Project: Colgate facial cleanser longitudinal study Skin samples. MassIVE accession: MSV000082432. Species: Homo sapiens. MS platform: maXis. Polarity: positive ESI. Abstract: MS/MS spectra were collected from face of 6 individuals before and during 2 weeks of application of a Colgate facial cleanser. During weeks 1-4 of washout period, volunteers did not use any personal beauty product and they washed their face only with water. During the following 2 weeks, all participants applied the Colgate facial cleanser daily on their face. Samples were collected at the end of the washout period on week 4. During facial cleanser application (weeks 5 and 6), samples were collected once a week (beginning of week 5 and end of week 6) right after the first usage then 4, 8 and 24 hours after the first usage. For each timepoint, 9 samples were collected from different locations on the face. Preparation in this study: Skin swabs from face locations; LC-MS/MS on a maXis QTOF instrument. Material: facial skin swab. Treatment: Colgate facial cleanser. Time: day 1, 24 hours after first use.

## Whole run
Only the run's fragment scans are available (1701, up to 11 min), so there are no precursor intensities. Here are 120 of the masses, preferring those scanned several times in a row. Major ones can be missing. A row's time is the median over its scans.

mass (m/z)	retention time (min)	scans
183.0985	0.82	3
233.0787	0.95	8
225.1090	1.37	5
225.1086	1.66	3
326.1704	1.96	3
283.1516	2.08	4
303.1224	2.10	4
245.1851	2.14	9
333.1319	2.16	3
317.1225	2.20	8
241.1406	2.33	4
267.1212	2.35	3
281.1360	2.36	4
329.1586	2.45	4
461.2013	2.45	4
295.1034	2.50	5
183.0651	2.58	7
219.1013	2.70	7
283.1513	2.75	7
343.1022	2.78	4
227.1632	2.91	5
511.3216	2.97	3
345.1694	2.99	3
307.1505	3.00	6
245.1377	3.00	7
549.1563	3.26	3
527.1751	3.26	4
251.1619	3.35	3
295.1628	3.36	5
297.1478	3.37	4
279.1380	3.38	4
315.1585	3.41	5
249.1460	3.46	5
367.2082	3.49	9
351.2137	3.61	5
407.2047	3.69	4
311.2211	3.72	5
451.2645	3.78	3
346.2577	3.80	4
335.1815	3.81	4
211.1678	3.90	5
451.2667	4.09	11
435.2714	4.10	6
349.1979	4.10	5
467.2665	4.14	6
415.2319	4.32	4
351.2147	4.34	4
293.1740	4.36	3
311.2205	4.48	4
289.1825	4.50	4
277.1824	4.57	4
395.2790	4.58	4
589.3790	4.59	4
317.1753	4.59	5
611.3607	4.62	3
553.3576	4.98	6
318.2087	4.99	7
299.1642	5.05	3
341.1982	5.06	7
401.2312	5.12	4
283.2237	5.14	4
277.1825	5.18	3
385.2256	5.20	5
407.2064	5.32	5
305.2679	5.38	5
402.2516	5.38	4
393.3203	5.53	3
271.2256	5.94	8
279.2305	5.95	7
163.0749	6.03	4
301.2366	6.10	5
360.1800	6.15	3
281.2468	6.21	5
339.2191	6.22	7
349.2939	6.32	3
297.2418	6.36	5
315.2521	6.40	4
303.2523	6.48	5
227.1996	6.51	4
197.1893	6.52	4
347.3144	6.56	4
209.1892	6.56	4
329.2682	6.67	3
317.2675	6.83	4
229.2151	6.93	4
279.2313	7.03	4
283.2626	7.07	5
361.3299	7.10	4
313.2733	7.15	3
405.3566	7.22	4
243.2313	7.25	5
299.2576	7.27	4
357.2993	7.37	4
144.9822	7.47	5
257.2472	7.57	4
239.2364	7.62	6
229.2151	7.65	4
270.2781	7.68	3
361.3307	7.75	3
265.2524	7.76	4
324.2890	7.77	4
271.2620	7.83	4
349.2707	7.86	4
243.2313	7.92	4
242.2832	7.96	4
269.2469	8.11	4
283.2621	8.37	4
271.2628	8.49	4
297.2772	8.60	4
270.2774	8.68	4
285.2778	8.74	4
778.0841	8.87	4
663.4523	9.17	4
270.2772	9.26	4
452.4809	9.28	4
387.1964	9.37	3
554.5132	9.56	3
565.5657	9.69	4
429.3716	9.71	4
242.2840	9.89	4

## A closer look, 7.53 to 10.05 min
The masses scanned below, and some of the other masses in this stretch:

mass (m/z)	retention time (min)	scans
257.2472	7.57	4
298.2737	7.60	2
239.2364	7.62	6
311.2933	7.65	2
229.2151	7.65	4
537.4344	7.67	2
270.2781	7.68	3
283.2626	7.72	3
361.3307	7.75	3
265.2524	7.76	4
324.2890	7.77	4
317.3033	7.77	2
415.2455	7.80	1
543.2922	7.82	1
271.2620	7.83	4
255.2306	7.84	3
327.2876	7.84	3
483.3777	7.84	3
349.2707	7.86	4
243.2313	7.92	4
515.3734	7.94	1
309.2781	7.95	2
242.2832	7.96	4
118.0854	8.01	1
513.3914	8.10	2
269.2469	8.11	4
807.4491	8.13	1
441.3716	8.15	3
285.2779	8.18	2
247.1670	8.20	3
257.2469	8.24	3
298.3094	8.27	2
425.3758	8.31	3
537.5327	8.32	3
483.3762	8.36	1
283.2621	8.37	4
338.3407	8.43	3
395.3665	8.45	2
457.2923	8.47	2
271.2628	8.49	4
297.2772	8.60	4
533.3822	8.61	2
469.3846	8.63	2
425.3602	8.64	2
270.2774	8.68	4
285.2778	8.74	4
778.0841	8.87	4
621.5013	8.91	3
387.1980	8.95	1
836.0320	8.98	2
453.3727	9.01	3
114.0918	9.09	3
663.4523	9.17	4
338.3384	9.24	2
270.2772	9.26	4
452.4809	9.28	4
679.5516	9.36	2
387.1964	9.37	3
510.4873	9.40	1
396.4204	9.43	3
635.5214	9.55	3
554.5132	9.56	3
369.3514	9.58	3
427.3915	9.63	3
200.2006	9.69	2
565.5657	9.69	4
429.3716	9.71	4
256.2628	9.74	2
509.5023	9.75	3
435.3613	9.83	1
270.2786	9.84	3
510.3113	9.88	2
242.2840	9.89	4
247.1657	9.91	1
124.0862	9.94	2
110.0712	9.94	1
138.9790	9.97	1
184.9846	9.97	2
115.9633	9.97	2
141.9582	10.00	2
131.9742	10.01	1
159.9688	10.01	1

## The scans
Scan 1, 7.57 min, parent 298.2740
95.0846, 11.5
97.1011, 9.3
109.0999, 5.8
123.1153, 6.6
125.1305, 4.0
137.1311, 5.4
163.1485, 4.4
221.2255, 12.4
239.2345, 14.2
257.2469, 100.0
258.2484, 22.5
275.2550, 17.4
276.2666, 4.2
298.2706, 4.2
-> Ion formula C18H36NO2+; adduct and structure open. (p = 0.95).
Peak assignments:
- m/z 298.2706 C18H36NO2+ (precursor)
- m/z 257.2469 C16H33O2+
- m/z 239.2345 C16H31O+
- m/z 221.2255 C16H29+
- m/z 163.1485 C12H19+
- m/z 137.1311 C10H17+
- m/z 123.1153 C9H15+
- m/z 109.0999 C8H13+
- m/z 97.1011 C7H13+
- m/z 95.0846 C7H11+

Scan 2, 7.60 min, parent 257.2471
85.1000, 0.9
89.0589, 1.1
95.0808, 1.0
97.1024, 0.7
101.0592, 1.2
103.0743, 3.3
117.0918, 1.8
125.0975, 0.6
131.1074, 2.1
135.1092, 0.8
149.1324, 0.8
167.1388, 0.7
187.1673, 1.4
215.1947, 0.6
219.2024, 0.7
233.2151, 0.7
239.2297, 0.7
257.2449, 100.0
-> Likely formula C16H32O2 ([M+H]+, ion C16H33O2+). (p = 0.96).
Chance of each structure for C16H32O2 [M+H]+:
- 0.38 Methyl pentadecanoate, CCCCCCCCCCCCCCC(=O)OC
- 0.62 other
Peak assignments:
- m/z 257.2449 C16H33O2+ (precursor)
- m/z 187.1673 C11H23O2+
- m/z 131.1074 C7H15O2+
- m/z 117.0918 C6H13O2+
- m/z 103.0743 C5H11O2+
- m/z 101.0592 C5H9O2+
- m/z 85.1000 C6H13+

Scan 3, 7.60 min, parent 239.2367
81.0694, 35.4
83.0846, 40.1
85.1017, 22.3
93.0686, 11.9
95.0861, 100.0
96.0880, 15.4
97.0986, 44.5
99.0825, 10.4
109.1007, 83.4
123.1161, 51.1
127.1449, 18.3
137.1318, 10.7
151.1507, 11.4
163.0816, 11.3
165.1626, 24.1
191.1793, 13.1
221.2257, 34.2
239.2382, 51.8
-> Ion formula C16H31O+; adduct and structure open. (p = 1.00).
Peak assignments:
- m/z 239.2382 C16H31O+ (precursor)
- m/z 221.2257 C16H29+
- m/z 191.1793 C14H23+
- m/z 165.1626 C12H21+
- m/z 137.1318 C10H17+
- m/z 123.1161 C9H15+
- m/z 109.1007 C8H13+
- m/z 95.0861 C7H11+
- m/z 93.0686 C7H9+
- m/z 85.1017 C6H13+
- m/z 83.0846 C6H11+
- m/z 81.0694 C6H9+

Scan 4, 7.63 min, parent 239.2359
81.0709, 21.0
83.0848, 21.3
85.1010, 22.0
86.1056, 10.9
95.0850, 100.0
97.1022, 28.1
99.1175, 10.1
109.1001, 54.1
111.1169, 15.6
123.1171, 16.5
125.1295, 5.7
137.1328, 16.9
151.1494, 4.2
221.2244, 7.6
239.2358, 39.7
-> Ion formula C16H31O+; adduct and structure open. (p = 1.00). Class: Fatty Acyls.
Peak assignments:
- m/z 239.2358 C16H31O+ (precursor)
- m/z 221.2244 C16H29+
- m/z 137.1328 C10H17+
- m/z 123.1171 C9H15+
- m/z 111.1169 C8H15+
- m/z 109.1001 C8H13+
- m/z 99.1175 C7H15+
- m/z 97.1022 C7H13+
- m/z 95.0850 C7H11+
- m/z 85.1010 C6H13+
- m/z 83.0848 C6H11+
- m/z 81.0709 C6H9+

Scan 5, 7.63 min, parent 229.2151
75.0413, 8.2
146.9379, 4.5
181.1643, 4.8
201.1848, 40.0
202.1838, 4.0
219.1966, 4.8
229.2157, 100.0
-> Likely formula C14H28O2 ([M+H]+, ion C14H29O2+). (p = 0.98). Class: Fatty Acyls.
Chance of each structure for C14H28O2 [M+H]+:
- 0.15 Ethyl dodecanoate, CCCCCCCCCCCC(=O)OCC
- 0.85 other
Peak assignments:
- m/z 229.2157 C14H29O2+ (precursor)
- m/z 201.1848 C12H25O2+

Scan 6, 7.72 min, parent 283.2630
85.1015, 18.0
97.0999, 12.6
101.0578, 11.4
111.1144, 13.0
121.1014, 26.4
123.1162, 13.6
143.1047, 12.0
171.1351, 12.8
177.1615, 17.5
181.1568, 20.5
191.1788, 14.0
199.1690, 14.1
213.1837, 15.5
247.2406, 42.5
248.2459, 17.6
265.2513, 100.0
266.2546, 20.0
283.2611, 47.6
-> Ion formula C18H35O2+; adduct and structure open. (p = 1.00).
Peak assignments:
- m/z 283.2611 C18H35O2+ (precursor)
- m/z 265.2513 C18H33O+
- m/z 247.2406 C18H31+
- m/z 213.1837 C13H25O2+
- m/z 199.1690 C12H23O2+
- m/z 181.1568 C12H21O+
- m/z 123.1162 C9H15+
- m/z 121.1014 C9H13+
- m/z 97.0999 C7H13+
- m/z 85.1015 C6H13+

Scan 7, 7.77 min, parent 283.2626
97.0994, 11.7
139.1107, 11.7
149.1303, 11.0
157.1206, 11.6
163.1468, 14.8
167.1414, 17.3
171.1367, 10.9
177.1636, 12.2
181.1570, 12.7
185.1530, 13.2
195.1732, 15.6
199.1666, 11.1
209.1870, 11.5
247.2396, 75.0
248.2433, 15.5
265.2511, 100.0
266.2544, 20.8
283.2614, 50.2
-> Ion formula C18H35O2+; adduct and structure open. (p = 1.00).
Peak assignments:
- m/z 283.2614 C18H35O2+ (precursor)
- m/z 265.2511 C18H33O+
- m/z 247.2396 C18H31+
- m/z 195.1732 C13H23O+
- m/z 185.1530 C11H21O2+
- m/z 181.1570 C12H21O+
- m/z 171.1367 C10H19O2+
- m/z 167.1414 C11H19O+
- m/z 157.1206 C9H17O2+
- m/z 139.1107 C9H15O+

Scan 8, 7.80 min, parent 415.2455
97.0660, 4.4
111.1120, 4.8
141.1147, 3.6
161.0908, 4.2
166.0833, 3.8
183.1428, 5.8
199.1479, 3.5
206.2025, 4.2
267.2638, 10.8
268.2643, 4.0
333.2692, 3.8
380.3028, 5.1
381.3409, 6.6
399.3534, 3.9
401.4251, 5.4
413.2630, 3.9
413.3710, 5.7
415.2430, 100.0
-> Small ions: 161.0908 C6H13N2O3+. Formula: undetermined. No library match.

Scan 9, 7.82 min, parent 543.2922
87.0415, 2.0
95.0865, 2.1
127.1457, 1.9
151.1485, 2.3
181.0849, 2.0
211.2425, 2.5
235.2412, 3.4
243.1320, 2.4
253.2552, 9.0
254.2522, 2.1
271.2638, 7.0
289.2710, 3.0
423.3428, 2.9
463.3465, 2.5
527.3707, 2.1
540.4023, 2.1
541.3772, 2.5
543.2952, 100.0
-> Small ions: 151.1485 C11H19+, 95.0865 C7H11+. Formula: undetermined. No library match.

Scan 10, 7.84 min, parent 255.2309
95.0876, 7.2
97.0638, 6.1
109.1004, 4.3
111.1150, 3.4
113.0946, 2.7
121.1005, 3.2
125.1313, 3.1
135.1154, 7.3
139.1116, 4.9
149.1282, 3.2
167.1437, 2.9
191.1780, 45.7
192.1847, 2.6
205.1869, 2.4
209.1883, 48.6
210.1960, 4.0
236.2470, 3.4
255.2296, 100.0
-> Ion formula C16H31O2+; adduct and structure open. (p = 1.00). Class: Fatty Acyls.
Peak assignments:
- m/z 255.2296 C16H31O2+ (precursor)
- m/z 209.1883 C14H25O+
- m/z 191.1780 C14H23+
- m/z 167.1437 C11H19O+
- m/z 139.1116 C9H15O+
- m/z 135.1154 C10H15+
- m/z 125.1313 C9H17+
- m/z 121.1005 C9H13+
- m/z 113.0946 C7H13O+
- m/z 109.1004 C8H13+
- m/z 97.0638 C6H9O+

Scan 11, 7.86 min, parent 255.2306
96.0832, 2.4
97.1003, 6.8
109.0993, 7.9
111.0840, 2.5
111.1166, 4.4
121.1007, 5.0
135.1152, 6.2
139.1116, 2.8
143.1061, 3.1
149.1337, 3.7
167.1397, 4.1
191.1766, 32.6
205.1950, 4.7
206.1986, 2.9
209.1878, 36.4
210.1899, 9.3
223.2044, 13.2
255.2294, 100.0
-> Ion formula C16H31O2+; adduct and structure open. (p = 1.00). Class: Fatty Acyls.
Peak assignments:
- m/z 255.2294 C16H31O2+ (precursor)
- m/z 223.2044 C15H27O+
- m/z 209.1878 C14H25O+
- m/z 205.1950 C15H25+
- m/z 143.1061 C8H15O2+
- m/z 139.1116 C9H15O+
- m/z 135.1152 C10H15+
- m/z 121.1007 C9H13+
- m/z 111.1166 C8H15+
- m/z 97.1003 C7H13+

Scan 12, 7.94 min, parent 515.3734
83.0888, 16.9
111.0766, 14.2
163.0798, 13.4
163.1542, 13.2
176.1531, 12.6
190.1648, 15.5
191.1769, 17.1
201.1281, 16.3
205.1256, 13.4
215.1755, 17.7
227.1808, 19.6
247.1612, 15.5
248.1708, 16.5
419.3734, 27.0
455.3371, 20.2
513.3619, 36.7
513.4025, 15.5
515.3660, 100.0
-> Small ions: 163.1542 C6H19N4O+. Formula: undetermined. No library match.

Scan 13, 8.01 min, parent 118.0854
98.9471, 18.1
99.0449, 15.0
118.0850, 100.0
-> Ion formula C5H12NO2+; adduct and structure open.

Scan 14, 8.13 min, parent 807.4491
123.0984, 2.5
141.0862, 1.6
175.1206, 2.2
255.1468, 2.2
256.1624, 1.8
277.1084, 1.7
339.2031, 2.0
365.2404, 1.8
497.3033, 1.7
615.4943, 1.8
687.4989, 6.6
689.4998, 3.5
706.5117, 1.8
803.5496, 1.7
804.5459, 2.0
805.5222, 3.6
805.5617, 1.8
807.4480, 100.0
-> Formula: undetermined. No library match.

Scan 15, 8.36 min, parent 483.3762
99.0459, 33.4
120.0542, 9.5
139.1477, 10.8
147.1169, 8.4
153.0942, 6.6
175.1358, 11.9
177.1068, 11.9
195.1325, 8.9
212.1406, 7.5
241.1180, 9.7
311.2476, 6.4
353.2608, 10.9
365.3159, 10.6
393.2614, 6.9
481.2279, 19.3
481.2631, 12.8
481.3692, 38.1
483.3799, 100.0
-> Small ions: 147.1169 C11H15+, 139.1477 C10H19+. Formula: undetermined. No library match.

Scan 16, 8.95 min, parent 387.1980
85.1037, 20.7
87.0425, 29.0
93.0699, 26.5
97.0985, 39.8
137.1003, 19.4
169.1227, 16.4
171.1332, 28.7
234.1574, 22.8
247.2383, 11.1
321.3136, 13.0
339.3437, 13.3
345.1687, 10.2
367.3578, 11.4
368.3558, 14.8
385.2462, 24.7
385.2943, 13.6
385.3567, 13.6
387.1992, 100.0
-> Small ions: 169.1227 C10H17O2+, 93.0699 C7H9+, 87.0425 C4H7O2+. Formula: undetermined. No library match.

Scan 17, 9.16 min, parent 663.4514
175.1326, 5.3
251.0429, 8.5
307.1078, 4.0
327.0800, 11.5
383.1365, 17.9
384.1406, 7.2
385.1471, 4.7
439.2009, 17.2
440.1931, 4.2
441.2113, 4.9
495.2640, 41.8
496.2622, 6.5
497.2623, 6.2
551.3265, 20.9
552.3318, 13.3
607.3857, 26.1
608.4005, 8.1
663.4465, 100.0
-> Ion formula C42H64O4P+; adduct and structure open. (p = 1.00). Class: Organic phosphoric acids and derivatives.
Peak assignments:
- m/z 663.4465 C42H64O4P+ (precursor)
- m/z 607.3857 C38H56O4P+
- m/z 551.3265 C34H48O4P+
- m/z 495.2640 C30H40O4P+
- m/z 439.2009 C26H32O4P+
- m/z 383.1365 C22H24O4P+
- m/z 307.1078 C16H20O4P+

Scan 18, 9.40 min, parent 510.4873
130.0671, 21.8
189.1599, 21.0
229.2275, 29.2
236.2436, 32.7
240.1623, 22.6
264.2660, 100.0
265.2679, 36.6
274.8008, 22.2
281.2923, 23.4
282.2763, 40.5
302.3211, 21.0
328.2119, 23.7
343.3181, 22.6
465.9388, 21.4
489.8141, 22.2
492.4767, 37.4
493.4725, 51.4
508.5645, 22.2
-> Level 3: Cer 18:1;O2/14:0 | C32H63NO3 | [M+H]+.
Peak assignments:
- m/z 492.4767 C32H62NO2+
- m/z 343.3181 C21H43O3+
- m/z 282.2763 C18H36NO+
- m/z 264.2660 C18H34N+

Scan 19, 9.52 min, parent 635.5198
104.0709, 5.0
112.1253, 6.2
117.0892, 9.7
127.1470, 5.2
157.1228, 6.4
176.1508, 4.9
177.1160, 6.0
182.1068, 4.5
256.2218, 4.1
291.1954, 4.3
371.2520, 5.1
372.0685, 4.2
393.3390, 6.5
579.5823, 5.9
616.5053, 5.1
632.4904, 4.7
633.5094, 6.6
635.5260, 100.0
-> Small ions: 157.1228 C9H17O2+, 127.1470 C9H19+, 104.0709 C4H10NO2+. Formula: undetermined. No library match.

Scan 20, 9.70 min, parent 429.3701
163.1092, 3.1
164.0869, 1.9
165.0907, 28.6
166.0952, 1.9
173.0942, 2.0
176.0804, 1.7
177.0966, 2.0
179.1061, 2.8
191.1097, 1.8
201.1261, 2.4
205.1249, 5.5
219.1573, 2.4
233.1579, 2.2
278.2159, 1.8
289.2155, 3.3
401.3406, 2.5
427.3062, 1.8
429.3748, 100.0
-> Ion formula C29H49O2+; adduct and structure open. (p = 0.92).
Peak assignments:
- m/z 429.3748 C29H49O2+ (precursor)
- m/z 401.3406 C27H45O2+
- m/z 289.2155 C19H29O2+
- m/z 201.1261 C14H17O+
- m/z 179.1061 C11H15O2+
- m/z 173.0942 C12H13O+
- m/z 165.0907 C10H13O2+

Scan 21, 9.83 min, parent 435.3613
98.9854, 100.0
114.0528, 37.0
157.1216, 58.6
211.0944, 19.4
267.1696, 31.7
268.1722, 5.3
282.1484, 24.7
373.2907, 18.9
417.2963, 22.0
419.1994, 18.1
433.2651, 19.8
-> Ion formula probably C24H52O4P+.

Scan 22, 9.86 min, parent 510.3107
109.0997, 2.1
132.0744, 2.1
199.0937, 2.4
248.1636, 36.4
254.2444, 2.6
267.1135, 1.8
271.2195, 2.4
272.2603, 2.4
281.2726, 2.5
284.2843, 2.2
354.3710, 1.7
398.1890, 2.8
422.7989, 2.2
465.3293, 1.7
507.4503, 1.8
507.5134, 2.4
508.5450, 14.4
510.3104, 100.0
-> Likely formula C33H39N3O2 ([M+H]+, ion C33H40N3O2+). A better scan would help confirm this. (p = 0.77).
Chance of each structure for C33H39N3O2 [M+H]+:
- 0.29 Cyasorb, CCCCCCCCOc1ccc(-c2nc(-c3ccc(C)cc3C)nc(-c3ccc(C)cc3C)n2)c(O)c1
- 0.05 Cc1ccc(-c2nc(-c3ccc(C)cc3C)nc(-c3ccc(OCCCCCC(C)C)cc3O)n2)c(C)c1
- 0.66 other
Peak assignments:
- m/z 510.3104 C33H40N3O2+ (precursor)
- m/z 267.1135 C16H15N2O2+
- m/z 248.1636 C15H22NO2+
- m/z 109.0997 C8H13+

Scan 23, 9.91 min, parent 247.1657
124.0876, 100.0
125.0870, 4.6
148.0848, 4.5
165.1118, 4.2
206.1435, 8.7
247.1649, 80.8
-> Ion formula probably C12H19N6+. (p = 0.74).
Peak assignments:
- m/z 247.1649 C12H19N6+ (precursor)
- m/z 165.1118 C8H13N4+
- m/z 124.0876 C6H10N3+

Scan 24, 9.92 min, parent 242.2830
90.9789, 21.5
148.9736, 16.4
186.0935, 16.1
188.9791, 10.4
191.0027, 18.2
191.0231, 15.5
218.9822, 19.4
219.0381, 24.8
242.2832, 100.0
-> Ion formula probably C16H36N+.

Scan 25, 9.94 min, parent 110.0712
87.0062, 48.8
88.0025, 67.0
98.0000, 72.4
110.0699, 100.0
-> Likely formula C5H7N3 ([M+H]+, ion C5H8N3+). Much of the strong signal is not assigned to this ion.

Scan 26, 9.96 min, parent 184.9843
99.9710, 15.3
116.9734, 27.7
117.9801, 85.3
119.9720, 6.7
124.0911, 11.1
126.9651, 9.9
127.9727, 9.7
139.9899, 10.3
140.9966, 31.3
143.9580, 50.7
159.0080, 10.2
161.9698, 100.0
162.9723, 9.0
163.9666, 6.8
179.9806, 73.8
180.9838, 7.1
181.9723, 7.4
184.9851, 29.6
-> Reads as inorganic or metal-containing ion. (p = 0.80)

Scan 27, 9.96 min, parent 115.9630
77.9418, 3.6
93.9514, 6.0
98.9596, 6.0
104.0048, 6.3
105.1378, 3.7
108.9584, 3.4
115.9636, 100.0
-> Reads as inorganic or metal-containing ion. A better scan would help confirm this. (p = 0.75)

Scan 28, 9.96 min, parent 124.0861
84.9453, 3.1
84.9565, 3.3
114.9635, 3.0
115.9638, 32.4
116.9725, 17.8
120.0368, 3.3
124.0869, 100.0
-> Ion formula probably C6H10N3+.

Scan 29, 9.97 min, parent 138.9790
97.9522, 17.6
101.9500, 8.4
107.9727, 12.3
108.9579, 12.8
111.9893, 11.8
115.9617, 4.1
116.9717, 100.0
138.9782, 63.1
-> Reads as inorganic or metal-containing ion. (p = 0.80)

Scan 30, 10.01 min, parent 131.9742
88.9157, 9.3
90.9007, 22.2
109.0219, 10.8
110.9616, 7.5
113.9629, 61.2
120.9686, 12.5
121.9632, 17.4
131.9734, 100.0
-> Reads as inorganic or metal-containing ion. (p = 0.80)

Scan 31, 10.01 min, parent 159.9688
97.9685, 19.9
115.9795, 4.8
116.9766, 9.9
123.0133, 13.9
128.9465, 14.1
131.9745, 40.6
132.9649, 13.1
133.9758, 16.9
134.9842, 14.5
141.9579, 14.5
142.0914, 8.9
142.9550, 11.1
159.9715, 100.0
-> Losses from the precursor: H2O to 141.9579, CO to 131.9745, CO2 to 115.9795. Formula: undetermined. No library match.

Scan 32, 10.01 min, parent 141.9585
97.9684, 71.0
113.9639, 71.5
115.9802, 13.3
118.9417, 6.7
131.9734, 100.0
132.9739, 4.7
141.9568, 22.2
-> Reads as inorganic or metal-containing ion. (p = 0.80)

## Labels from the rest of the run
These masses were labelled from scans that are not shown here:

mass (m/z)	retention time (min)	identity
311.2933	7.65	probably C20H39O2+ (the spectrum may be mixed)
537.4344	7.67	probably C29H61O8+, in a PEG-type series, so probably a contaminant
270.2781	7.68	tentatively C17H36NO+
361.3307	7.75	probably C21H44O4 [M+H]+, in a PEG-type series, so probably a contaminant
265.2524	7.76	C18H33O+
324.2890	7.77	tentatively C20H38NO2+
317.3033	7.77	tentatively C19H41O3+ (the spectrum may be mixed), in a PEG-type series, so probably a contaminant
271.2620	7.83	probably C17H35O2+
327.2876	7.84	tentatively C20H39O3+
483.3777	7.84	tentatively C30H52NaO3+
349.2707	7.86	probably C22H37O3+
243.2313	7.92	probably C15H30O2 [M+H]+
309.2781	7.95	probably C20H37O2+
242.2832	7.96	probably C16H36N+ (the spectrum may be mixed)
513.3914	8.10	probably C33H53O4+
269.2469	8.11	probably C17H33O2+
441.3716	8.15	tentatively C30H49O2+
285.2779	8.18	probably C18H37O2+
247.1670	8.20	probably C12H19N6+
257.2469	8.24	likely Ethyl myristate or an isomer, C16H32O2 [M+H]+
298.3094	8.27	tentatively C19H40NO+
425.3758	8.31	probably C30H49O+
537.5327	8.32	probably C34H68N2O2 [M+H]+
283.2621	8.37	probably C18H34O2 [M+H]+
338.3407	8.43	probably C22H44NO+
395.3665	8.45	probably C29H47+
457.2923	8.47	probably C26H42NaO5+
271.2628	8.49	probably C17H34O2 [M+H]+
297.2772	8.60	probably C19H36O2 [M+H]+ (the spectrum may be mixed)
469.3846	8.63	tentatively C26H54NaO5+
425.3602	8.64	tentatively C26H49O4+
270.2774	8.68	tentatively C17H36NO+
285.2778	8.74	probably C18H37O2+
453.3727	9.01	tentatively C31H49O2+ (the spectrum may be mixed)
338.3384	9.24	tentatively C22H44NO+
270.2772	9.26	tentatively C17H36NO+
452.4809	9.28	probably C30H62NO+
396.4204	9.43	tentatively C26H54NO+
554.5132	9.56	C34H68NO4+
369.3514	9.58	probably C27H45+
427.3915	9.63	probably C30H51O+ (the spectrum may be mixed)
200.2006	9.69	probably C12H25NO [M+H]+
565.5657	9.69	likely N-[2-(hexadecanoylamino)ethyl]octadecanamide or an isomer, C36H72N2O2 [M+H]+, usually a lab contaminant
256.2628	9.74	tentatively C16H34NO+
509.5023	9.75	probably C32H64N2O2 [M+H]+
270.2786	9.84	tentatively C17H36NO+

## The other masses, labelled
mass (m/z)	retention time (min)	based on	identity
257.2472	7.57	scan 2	probably C16H32O2 [M+H]+
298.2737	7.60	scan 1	C18H36NO2+
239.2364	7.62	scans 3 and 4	C16H31O+
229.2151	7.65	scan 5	probably C14H28O2 [M+H]+
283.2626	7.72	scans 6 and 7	C18H35O2+
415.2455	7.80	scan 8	unknown
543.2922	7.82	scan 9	unknown
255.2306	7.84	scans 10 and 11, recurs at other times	C16H31O2+ (perhaps background, or a peak's tail)
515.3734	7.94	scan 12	unknown
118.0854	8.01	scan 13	probably C5H12NO2+
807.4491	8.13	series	likely a PEG-type polymer or detergent, in a series with steps of C2H4O
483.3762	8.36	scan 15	unknown
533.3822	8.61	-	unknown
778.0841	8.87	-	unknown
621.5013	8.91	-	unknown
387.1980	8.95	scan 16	unknown
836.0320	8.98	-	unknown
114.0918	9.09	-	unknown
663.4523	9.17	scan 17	C42H64O4P+
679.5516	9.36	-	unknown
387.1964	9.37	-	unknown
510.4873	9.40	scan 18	Cer 18:1;O2/14:0, C32H63NO3 [M+H]+
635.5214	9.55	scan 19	unknown
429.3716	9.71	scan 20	C29H49O2+
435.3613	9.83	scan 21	tentatively C24H52O4P+
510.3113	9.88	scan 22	probably C33H39N3O2 [M+H]+
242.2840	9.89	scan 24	tentatively C16H36N+
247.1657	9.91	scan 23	tentatively C12H19N6+
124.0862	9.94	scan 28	tentatively C6H10N3+
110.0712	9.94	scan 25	probably C5H7N3 [M+H]+ (the spectrum may be mixed)
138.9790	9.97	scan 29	probably an inorganic or metal-containing ion
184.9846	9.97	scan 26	probably an inorganic or metal-containing ion
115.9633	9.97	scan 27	probably an inorganic or metal-containing ion
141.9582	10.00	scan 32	probably an inorganic or metal-containing ion
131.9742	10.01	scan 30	probably an inorganic or metal-containing ion
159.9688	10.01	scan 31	unknown